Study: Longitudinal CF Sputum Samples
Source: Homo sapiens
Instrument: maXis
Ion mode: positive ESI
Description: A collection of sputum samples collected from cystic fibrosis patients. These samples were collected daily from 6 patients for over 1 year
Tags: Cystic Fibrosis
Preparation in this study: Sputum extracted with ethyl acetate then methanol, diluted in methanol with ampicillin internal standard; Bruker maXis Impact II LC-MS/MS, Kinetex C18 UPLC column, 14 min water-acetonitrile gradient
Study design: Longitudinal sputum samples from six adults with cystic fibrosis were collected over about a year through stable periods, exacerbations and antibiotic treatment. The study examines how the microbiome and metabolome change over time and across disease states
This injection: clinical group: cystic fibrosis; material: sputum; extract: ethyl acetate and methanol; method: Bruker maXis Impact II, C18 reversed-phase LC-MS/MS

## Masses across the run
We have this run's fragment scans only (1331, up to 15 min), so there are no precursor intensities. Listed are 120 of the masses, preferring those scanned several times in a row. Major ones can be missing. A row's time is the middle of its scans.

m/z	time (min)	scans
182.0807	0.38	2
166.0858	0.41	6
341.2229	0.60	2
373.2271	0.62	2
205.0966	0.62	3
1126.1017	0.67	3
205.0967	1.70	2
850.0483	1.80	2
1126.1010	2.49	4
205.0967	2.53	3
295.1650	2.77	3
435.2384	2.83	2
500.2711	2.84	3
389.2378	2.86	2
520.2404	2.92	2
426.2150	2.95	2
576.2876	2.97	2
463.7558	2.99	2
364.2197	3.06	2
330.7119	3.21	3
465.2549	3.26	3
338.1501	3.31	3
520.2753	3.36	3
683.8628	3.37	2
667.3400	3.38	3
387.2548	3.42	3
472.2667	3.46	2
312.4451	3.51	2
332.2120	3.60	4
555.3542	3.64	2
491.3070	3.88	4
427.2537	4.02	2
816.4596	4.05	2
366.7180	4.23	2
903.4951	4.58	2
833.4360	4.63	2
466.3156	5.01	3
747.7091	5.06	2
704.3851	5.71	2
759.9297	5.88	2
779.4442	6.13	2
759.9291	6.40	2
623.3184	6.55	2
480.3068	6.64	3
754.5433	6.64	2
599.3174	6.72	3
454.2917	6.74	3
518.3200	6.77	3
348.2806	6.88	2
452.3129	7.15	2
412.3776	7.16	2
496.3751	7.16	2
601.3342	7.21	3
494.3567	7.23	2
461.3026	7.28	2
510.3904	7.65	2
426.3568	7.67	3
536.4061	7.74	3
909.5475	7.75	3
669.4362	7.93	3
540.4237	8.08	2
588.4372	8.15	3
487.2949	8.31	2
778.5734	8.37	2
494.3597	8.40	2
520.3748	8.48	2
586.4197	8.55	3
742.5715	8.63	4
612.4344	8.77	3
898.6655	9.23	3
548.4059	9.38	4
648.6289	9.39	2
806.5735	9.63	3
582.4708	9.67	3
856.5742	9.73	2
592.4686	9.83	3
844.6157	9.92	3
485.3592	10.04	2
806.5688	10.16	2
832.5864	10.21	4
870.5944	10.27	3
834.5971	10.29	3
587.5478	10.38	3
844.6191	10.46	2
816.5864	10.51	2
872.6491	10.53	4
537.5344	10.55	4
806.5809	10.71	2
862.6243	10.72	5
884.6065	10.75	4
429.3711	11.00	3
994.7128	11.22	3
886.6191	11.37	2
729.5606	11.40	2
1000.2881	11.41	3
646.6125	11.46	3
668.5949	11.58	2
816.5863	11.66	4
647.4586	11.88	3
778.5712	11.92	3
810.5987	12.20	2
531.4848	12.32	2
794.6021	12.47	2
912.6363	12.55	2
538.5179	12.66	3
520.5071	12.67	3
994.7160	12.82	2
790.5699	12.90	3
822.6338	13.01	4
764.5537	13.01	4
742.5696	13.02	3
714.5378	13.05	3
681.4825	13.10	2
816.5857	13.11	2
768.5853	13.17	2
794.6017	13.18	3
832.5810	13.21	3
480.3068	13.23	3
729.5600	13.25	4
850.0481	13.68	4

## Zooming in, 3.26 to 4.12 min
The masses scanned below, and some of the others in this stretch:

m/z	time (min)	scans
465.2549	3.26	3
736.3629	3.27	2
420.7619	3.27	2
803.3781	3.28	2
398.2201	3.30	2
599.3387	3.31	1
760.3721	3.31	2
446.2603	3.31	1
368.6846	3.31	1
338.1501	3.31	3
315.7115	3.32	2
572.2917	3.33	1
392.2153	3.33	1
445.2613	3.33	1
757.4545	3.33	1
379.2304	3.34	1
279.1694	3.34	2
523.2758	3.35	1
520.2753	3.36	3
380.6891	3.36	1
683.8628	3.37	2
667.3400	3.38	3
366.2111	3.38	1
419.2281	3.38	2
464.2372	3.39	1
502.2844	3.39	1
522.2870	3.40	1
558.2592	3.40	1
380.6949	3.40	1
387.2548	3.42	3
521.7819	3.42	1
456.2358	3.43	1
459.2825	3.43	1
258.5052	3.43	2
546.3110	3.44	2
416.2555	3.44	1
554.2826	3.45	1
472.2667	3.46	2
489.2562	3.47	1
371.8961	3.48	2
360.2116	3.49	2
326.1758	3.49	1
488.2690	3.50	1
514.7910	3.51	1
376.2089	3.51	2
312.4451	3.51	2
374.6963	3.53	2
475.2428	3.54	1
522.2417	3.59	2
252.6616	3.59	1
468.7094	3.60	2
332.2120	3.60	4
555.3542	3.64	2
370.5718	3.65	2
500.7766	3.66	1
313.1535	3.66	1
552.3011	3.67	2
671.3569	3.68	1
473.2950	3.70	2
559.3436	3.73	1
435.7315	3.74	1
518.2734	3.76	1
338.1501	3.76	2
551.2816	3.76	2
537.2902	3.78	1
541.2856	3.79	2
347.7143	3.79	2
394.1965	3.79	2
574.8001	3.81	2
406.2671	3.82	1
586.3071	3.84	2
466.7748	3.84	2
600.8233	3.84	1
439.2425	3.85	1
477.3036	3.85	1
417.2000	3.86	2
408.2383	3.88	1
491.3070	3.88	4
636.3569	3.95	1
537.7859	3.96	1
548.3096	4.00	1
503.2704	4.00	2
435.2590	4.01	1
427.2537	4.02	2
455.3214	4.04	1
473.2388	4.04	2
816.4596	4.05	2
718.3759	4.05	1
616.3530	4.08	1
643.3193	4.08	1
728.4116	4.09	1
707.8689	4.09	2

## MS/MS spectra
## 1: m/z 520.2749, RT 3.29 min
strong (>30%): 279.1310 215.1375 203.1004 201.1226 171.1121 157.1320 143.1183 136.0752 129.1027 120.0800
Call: Best ion formula, uncertain: C25H38N5O7+. This scan alone may not settle the call.
Candidates for C25H37N5O7 [M+H]+, with the chance of each: CCOC(=O)C(NC(=O)CNC(=O)C(Cc1ccccc1)NC(=O)C(CC(C)C)NC(=O)CN)C(C)=O: 0.10; CCC(C)C(NC(=O)C(CC(C)C)NC(=O)O)C(=O)C(=O)NCC(=O)NC(Cc1ccccc1)C(N)=O: 0.04; other: 0.86
Assigned peaks: 201.1226 C9H17N2O3+; 171.1121 C8H15N2O2+; 143.1183 C7H15N2O+; 136.0752 C8H10NO+; 129.1027 C6H13N2O+; 120.0800 C8H10N+

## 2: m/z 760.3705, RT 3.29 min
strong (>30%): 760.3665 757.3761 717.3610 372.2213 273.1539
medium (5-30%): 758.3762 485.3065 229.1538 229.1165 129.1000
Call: Not annotated.

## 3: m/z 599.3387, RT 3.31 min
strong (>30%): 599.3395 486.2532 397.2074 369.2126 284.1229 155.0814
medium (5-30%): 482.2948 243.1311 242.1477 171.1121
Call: Ion C27H47N6O9+, likely [M+H]+ of C27H46N6O9; structure open.
Assigned peaks: 599.3395 precursor; 486.2532 C21H36N5O8+; 482.2948 C23H40N5O6+; 397.2074 C18H29N4O6+; 369.2126 C17H29N4O5+; 284.1229 C12H18N3O5+; 243.1311 C9H17N5O3+•; 242.1477 C9H18N6O2+•; 171.1121 C8H15N2O2+; 155.0814 C7H11N2O2+

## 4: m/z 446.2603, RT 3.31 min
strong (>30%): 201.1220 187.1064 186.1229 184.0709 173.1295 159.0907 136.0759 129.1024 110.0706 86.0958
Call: By mass alone: 136.0759 C8H10NO+, 110.0706 C5H8N3+, 86.0958 C5H12N+.

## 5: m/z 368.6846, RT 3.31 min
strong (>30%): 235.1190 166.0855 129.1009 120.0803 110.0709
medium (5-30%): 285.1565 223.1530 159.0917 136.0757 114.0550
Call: By mass alone: 159.0917 C10H11N2+, 136.0757 C8H10NO+, 120.0803 C8H10N+, 114.0550 C5H8NO2+, 110.0709 C5H8N3+.

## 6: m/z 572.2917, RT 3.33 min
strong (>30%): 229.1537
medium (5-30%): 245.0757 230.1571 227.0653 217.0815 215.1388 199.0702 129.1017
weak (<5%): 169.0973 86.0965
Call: Ion formula C25H42N5O10+; adduct and structure open.
Assigned peaks: 245.0757 C9H13N2O6+; 229.1537 C11H21N2O3+; 227.0653 C9H11N2O5+; 217.0815 C8H13N2O5+; 215.1388 C10H19N2O3+; 199.0702 C8H11N2O4+; 129.1017 C6H13N2O+

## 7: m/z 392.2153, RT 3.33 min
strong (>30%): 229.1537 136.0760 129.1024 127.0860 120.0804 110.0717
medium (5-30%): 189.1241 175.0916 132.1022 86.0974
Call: Best ion formula, uncertain: C20H30N3O5+. This scan alone may not settle the call.
Candidates for C20H29N3O5 [M+H]+, with the chance of each: Tyr-Ile-Pro, CCC(C)C(NC(=O)C(N)Cc1ccc(O)cc1)C(=O)N1CCCC1C(=O)O: 0.09; Leu-Tyr-Pro, CC(C)CC(N)C(=O)NC(Cc1ccc(O)cc1)C(=O)N1CCCC1C(=O)O: 0.07; Tyr-Leu-Pro, CC(C)CC(NC(=O)C(N)Cc1ccc(O)cc1)C(=O)N1CCCC1C(=O)O: 0.05; other: 0.79
Assigned peaks: 229.1537 C11H21N2O3+; 136.0760 C8H10NO+; 132.1022 C6H14NO2+; 129.1024 C6H13N2O+; 127.0860 C6H11N2O+; 120.0804 C8H10N+; 110.0717 C5H8N3+

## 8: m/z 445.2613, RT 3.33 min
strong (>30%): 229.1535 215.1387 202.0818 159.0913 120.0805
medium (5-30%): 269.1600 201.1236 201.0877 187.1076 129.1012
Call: By mass alone: 159.0913 C10H11N2+, 120.0805 C8H10N+.

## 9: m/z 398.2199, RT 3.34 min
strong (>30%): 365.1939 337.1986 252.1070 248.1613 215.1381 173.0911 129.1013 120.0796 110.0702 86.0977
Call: By mass alone: 173.0911 C7H13N2O3+.

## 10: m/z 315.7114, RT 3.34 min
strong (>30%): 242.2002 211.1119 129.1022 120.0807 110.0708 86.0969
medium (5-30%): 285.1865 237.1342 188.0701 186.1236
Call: By mass alone: 110.0708 C5H8N3+.

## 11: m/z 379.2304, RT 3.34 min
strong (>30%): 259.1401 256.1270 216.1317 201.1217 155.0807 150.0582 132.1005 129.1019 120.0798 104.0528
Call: By mass alone: 155.0807 C7H11N2O2+, 129.1019 C6H13N2O+.

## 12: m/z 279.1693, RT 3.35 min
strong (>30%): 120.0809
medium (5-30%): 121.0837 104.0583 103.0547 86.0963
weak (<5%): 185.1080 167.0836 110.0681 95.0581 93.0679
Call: Ion C15H23N2O3+, likely [M+H]+ of C15H22N2O3; structure open. Likely class: Carboxylic acids and derivatives. This scan alone may not settle the call.
Assigned peaks: 120.0809 C8H10N+; 103.0547 C8H7+; 86.0963 C5H12N+

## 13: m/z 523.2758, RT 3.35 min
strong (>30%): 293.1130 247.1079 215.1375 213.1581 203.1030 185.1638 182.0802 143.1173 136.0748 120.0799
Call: Ion C25H39N4O8+, likely [M+H]+ of C25H38N4O8; structure open. Likely class: Polypeptides.
Assigned peaks: 293.1130 C14H17N2O5+; 247.1079 C13H15N2O3+; 215.1375 C10H19N2O3+; 203.1030 C8H15N2O4+; 185.1638 C10H21N2O+; 182.0802 C9H12NO3+; 143.1173 C7H15N2O+; 136.0748 C8H10NO+; 120.0799 C8H10N+

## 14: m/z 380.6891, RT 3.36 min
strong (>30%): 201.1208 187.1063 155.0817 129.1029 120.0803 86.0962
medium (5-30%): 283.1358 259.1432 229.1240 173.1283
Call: By mass alone: 173.1283 C8H17N2O2+, 120.0803 C8H10N+, 86.0962 C5H12N+.

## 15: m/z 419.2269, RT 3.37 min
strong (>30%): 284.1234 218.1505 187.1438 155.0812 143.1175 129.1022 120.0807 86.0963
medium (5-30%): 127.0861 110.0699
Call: By mass alone: 155.0812 C7H11N2O2+, 143.1175 C7H15N2O+, 129.1022 C6H13N2O+, 127.0861 C6H11N2O+, 120.0807 C8H10N+, 86.0963 C5H12N+.

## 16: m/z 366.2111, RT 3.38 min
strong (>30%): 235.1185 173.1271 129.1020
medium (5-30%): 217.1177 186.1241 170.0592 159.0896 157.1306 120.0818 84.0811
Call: By mass alone: 129.1020 C6H13N2O+.

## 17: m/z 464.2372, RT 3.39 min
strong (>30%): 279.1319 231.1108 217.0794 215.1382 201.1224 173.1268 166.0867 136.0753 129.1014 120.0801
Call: By mass alone: 136.0753 C8H10NO+, 129.1014 C6H13N2O+, 120.0801 C8H10N+.

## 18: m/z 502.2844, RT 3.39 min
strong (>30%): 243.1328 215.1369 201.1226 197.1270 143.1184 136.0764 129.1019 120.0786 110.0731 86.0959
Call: Best ion formula, uncertain: C22H40N5O8+. This scan alone may not settle the call.
Assigned peaks: 243.1328 C11H19N2O4+; 201.1226 C9H17N2O3+; 197.1270 C10H17N2O2+; 143.1184 C7H15N2O+; 129.1019 C6H13N2O+; 86.0959 C5H12N+

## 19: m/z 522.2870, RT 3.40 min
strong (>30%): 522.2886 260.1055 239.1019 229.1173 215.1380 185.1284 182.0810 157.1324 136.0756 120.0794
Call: By mass alone: 136.0756 C8H10NO+.

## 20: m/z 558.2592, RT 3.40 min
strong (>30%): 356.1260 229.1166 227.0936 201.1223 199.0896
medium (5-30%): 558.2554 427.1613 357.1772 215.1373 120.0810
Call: No confident match or formula.

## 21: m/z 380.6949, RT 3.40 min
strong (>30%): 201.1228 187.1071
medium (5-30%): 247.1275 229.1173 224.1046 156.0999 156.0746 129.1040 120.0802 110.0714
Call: By mass alone: 120.0802 C8H10N+, 110.0714 C5H8N3+.

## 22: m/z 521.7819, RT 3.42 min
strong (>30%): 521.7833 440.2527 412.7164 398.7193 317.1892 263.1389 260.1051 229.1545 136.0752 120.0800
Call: By mass alone: 136.0752 C8H10NO+, 120.0800 C8H10N+.

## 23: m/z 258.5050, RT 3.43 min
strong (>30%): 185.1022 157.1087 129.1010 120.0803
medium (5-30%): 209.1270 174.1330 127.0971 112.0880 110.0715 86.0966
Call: Unassigned.

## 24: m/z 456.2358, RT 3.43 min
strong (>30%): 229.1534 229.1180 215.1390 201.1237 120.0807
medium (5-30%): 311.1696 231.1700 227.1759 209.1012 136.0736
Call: By mass alone: 120.0807 C8H10N+.

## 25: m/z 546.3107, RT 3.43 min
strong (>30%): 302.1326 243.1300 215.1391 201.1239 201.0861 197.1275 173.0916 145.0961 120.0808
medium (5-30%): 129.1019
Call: By mass alone: 173.0916 C7H13N2O3+, 129.1019 C6H13N2O+, 120.0808 C8H10N+.

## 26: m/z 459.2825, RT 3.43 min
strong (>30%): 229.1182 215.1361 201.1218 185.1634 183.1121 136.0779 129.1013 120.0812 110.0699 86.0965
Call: By mass alone: 86.0965 C5H12N+.

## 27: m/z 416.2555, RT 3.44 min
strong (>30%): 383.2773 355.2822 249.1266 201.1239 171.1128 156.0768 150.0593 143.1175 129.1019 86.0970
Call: By mass alone: 171.1128 C8H15N2O2+, 143.1175 C7H15N2O+, 129.1019 C6H13N2O+.

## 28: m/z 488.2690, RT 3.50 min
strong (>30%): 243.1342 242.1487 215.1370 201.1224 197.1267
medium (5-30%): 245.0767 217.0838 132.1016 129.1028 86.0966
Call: Ion formula C21H38N5O8+; adduct and structure open.
Assigned peaks: 245.0767 C9H13N2O6+; 243.1342 C11H19N2O4+; 242.1487 C11H20N3O3+; 217.0838 C11H11N3O2+•; 201.1224 C9H17N2O3+; 197.1267 C8H15N5O+•; 132.1016 C6H14NO2+; 129.1028 C6H13N2O+; 86.0966 C5H12N+

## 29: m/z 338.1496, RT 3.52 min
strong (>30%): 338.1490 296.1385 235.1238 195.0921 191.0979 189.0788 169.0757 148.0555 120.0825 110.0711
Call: Ion C16H21FN3O4+, likely [M+H]+ of C16H20FN3O4; structure open. Likely class: Oxazinanes.
Assigned peaks: 338.1490 precursor; 235.1238 C13H16FN2O+; 195.0921 C10H12FN2O+; 191.0979 C11H12FN2+; 148.0555 C9H7FN+; 120.0825 C5H11FNO+; 110.0711 C5H8N3+

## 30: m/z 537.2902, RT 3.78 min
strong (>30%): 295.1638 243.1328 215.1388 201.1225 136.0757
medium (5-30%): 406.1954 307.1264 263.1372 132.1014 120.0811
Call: Ion C26H41N4O8+, likely [M+H]+ of C26H40N4O8; structure open. Likely class: Polypeptides.
Assigned peaks: 406.1954 C20H28N3O6+; 295.1638 C15H23N2O4+; 243.1328 C11H19N2O4+; 215.1388 C10H19N2O3+; 201.1225 C9H17N2O3+; 136.0757 C8H10NO+; 132.1014 C6H14NO2+; 120.0811 C8H10N+

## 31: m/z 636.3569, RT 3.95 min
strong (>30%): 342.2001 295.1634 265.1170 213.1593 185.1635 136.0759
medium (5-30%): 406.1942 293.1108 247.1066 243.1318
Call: Ion C31H50N5O9+, likely [M+H]+ of C31H49N5O9; structure open.
Assigned peaks: 406.1942 C17H30N2O9+•; 295.1634 C13H21N5O3+•; 293.1108 C12H15N5O4+•; 265.1170 C13H17N2O4+; 247.1066 C13H15N2O3+; 243.1318 C9H17N5O3+•; 213.1593 C11H21N2O2+; 185.1635 C10H21N2O+; 136.0759 C8H10NO+

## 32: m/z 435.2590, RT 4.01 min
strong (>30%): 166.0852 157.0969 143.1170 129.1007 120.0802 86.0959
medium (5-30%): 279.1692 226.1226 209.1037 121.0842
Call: Ion C22H35N4O5+, likely [M+H]+ of C22H34N4O5; structure open. Likely class: Polypeptides.
Assigned peaks: 279.1692 C15H23N2O3+; 226.1226 C15H16NO+; 166.0852 C9H12NO2+; 157.0969 C7H13N2O2+; 143.1170 C7H15N2O+; 120.0802 C8H10N+; 86.0959 C5H12N+

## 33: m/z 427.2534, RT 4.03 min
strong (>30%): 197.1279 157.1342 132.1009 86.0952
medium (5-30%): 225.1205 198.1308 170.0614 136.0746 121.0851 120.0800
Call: Ion C20H35N4O6+, likely [M+H]+ of C20H34N4O6; structure open. Likely class: Polypeptides.
Assigned peaks: 197.1279 C10H17N2O2+; 136.0746 C8H10NO+; 132.1009 C6H14NO2+; 121.0851 C5H13O3+; 120.0800 C8H10N+; 86.0952 C5H12N+

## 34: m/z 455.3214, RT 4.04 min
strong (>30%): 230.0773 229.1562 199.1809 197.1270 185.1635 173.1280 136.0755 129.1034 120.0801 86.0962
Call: By mass alone: 173.1280 C8H17N2O2+, 136.0755 C8H10NO+, 120.0801 C8H10N+, 86.0962 C5H12N+.

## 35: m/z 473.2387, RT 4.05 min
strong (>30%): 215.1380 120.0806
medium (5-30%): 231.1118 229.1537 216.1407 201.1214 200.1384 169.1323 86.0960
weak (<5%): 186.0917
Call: Ion C24H33N4O6+, likely [M+H]+ of C24H32N4O6; structure open.
Candidates, with the chance of each: CC(C)C(NC(=O)C1CCCN1C(=O)C(Cc1ccccc1)NC(=O)C1CCC(=O)N1)C(=O)O as [M+H]+ (in silico): 0.17; CC(C)C(NC(=O)C1CCCN1C(=O)C(Cc1ccccc1)NC(=O)C(N)CCC(=O)O)C(=O)O as [M+H-H2O]+ (in silico): 0.03; other: 0.80
Assigned peaks: 231.1118 C13H15N2O2+; 229.1537 C11H21N2O3+; 215.1380 C10H19N2O3+; 200.1384 C9H18N3O2+; 186.0917 C12H12NO+; 169.1323 C9H17N2O+; 120.0806 C8H10N+; 86.0960 C5H12N+

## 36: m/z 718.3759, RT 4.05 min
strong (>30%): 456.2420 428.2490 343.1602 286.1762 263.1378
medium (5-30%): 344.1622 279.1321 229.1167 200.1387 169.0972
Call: Ion C34H52N7O10+, likely [M+H]+ of C34H51N7O10; structure open.
Assigned peaks: 343.1602 C14H23N4O6+; 279.1321 C12H17N5O3+•; 263.1378 C14H19N2O3+; 200.1387 C9H18N3O2+; 169.0972 C8H13N2O2+

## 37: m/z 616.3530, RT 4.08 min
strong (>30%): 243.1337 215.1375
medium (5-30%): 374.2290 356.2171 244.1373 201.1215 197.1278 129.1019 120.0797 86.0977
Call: Ion C28H50N5O10+, likely [M+H]+ of C28H49N5O10; structure open.
Assigned peaks: 356.2171 C17H30N3O5+; 243.1337 C11H19N2O4+; 215.1375 C10H19N2O3+; 197.1278 C10H17N2O2+; 129.1019 C6H13N2O+; 120.0797 C8H10N+

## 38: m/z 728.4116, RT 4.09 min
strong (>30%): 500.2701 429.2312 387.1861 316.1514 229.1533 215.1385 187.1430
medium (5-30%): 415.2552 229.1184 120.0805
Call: By mass alone: 120.0805 C8H10N+.

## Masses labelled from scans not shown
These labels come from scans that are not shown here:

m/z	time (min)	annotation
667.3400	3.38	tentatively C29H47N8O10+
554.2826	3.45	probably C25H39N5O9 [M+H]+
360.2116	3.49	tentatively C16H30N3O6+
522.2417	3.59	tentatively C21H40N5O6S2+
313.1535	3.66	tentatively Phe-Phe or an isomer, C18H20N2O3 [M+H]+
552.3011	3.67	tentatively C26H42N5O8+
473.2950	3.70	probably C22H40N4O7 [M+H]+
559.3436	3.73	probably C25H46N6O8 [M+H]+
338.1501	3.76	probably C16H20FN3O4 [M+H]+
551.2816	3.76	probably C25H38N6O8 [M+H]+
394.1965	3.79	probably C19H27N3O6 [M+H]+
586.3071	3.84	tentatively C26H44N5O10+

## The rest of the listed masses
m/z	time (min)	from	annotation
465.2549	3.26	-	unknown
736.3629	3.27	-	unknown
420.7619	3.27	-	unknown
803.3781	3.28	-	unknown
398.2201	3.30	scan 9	unknown
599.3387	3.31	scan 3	probably C27H46N6O9 [M+H]+
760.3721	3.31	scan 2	unknown
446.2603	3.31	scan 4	unknown
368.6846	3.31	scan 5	unknown
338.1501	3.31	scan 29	probably C16H20FN3O4 [M+H]+
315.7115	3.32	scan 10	unknown
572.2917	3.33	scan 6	C25H42N5O10+
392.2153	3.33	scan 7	tentatively C20H30N3O5+
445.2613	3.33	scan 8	unknown
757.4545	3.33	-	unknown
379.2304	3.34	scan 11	unknown
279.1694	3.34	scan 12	probably C15H22N2O3 [M+H]+
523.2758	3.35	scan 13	probably C25H38N4O8 [M+H]+
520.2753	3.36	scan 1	tentatively C25H38N5O7+
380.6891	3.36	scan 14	unknown
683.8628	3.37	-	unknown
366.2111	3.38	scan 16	unknown
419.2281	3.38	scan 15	unknown
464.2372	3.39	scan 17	unknown
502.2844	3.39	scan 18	tentatively C22H40N5O8+
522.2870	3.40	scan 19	unknown
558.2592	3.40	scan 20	unknown
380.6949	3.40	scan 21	unknown
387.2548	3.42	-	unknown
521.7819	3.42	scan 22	unknown
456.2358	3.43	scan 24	unknown
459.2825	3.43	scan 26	unknown
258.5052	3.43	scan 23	unknown
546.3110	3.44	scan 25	unknown
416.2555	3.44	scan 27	unknown
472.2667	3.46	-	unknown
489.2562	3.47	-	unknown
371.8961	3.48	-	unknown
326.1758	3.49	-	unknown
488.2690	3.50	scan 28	C21H38N5O8+
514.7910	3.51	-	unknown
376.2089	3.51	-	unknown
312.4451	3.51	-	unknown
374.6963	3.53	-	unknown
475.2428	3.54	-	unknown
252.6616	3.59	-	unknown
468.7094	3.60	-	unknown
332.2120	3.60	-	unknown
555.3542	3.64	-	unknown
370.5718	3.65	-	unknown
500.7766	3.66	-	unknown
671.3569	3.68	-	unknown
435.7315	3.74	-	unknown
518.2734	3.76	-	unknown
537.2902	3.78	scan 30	probably C26H40N4O8 [M+H]+
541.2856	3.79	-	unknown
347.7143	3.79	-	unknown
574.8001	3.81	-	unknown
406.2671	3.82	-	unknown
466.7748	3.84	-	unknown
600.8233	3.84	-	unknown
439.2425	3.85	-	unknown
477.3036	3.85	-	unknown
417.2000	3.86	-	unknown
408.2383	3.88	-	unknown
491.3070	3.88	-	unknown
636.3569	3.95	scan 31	probably C31H49N5O9 [M+H]+
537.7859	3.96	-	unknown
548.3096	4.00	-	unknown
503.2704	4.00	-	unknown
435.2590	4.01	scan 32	probably C22H34N4O5 [M+H]+
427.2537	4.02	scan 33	probably C20H34N4O6 [M+H]+
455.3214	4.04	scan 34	unknown
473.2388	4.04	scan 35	probably C24H32N4O6 [M+H]+
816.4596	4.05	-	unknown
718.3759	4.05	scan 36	probably C34H51N7O10 [M+H]+
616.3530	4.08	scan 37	probably C28H49N5O10 [M+H]+
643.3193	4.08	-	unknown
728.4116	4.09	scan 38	unknown
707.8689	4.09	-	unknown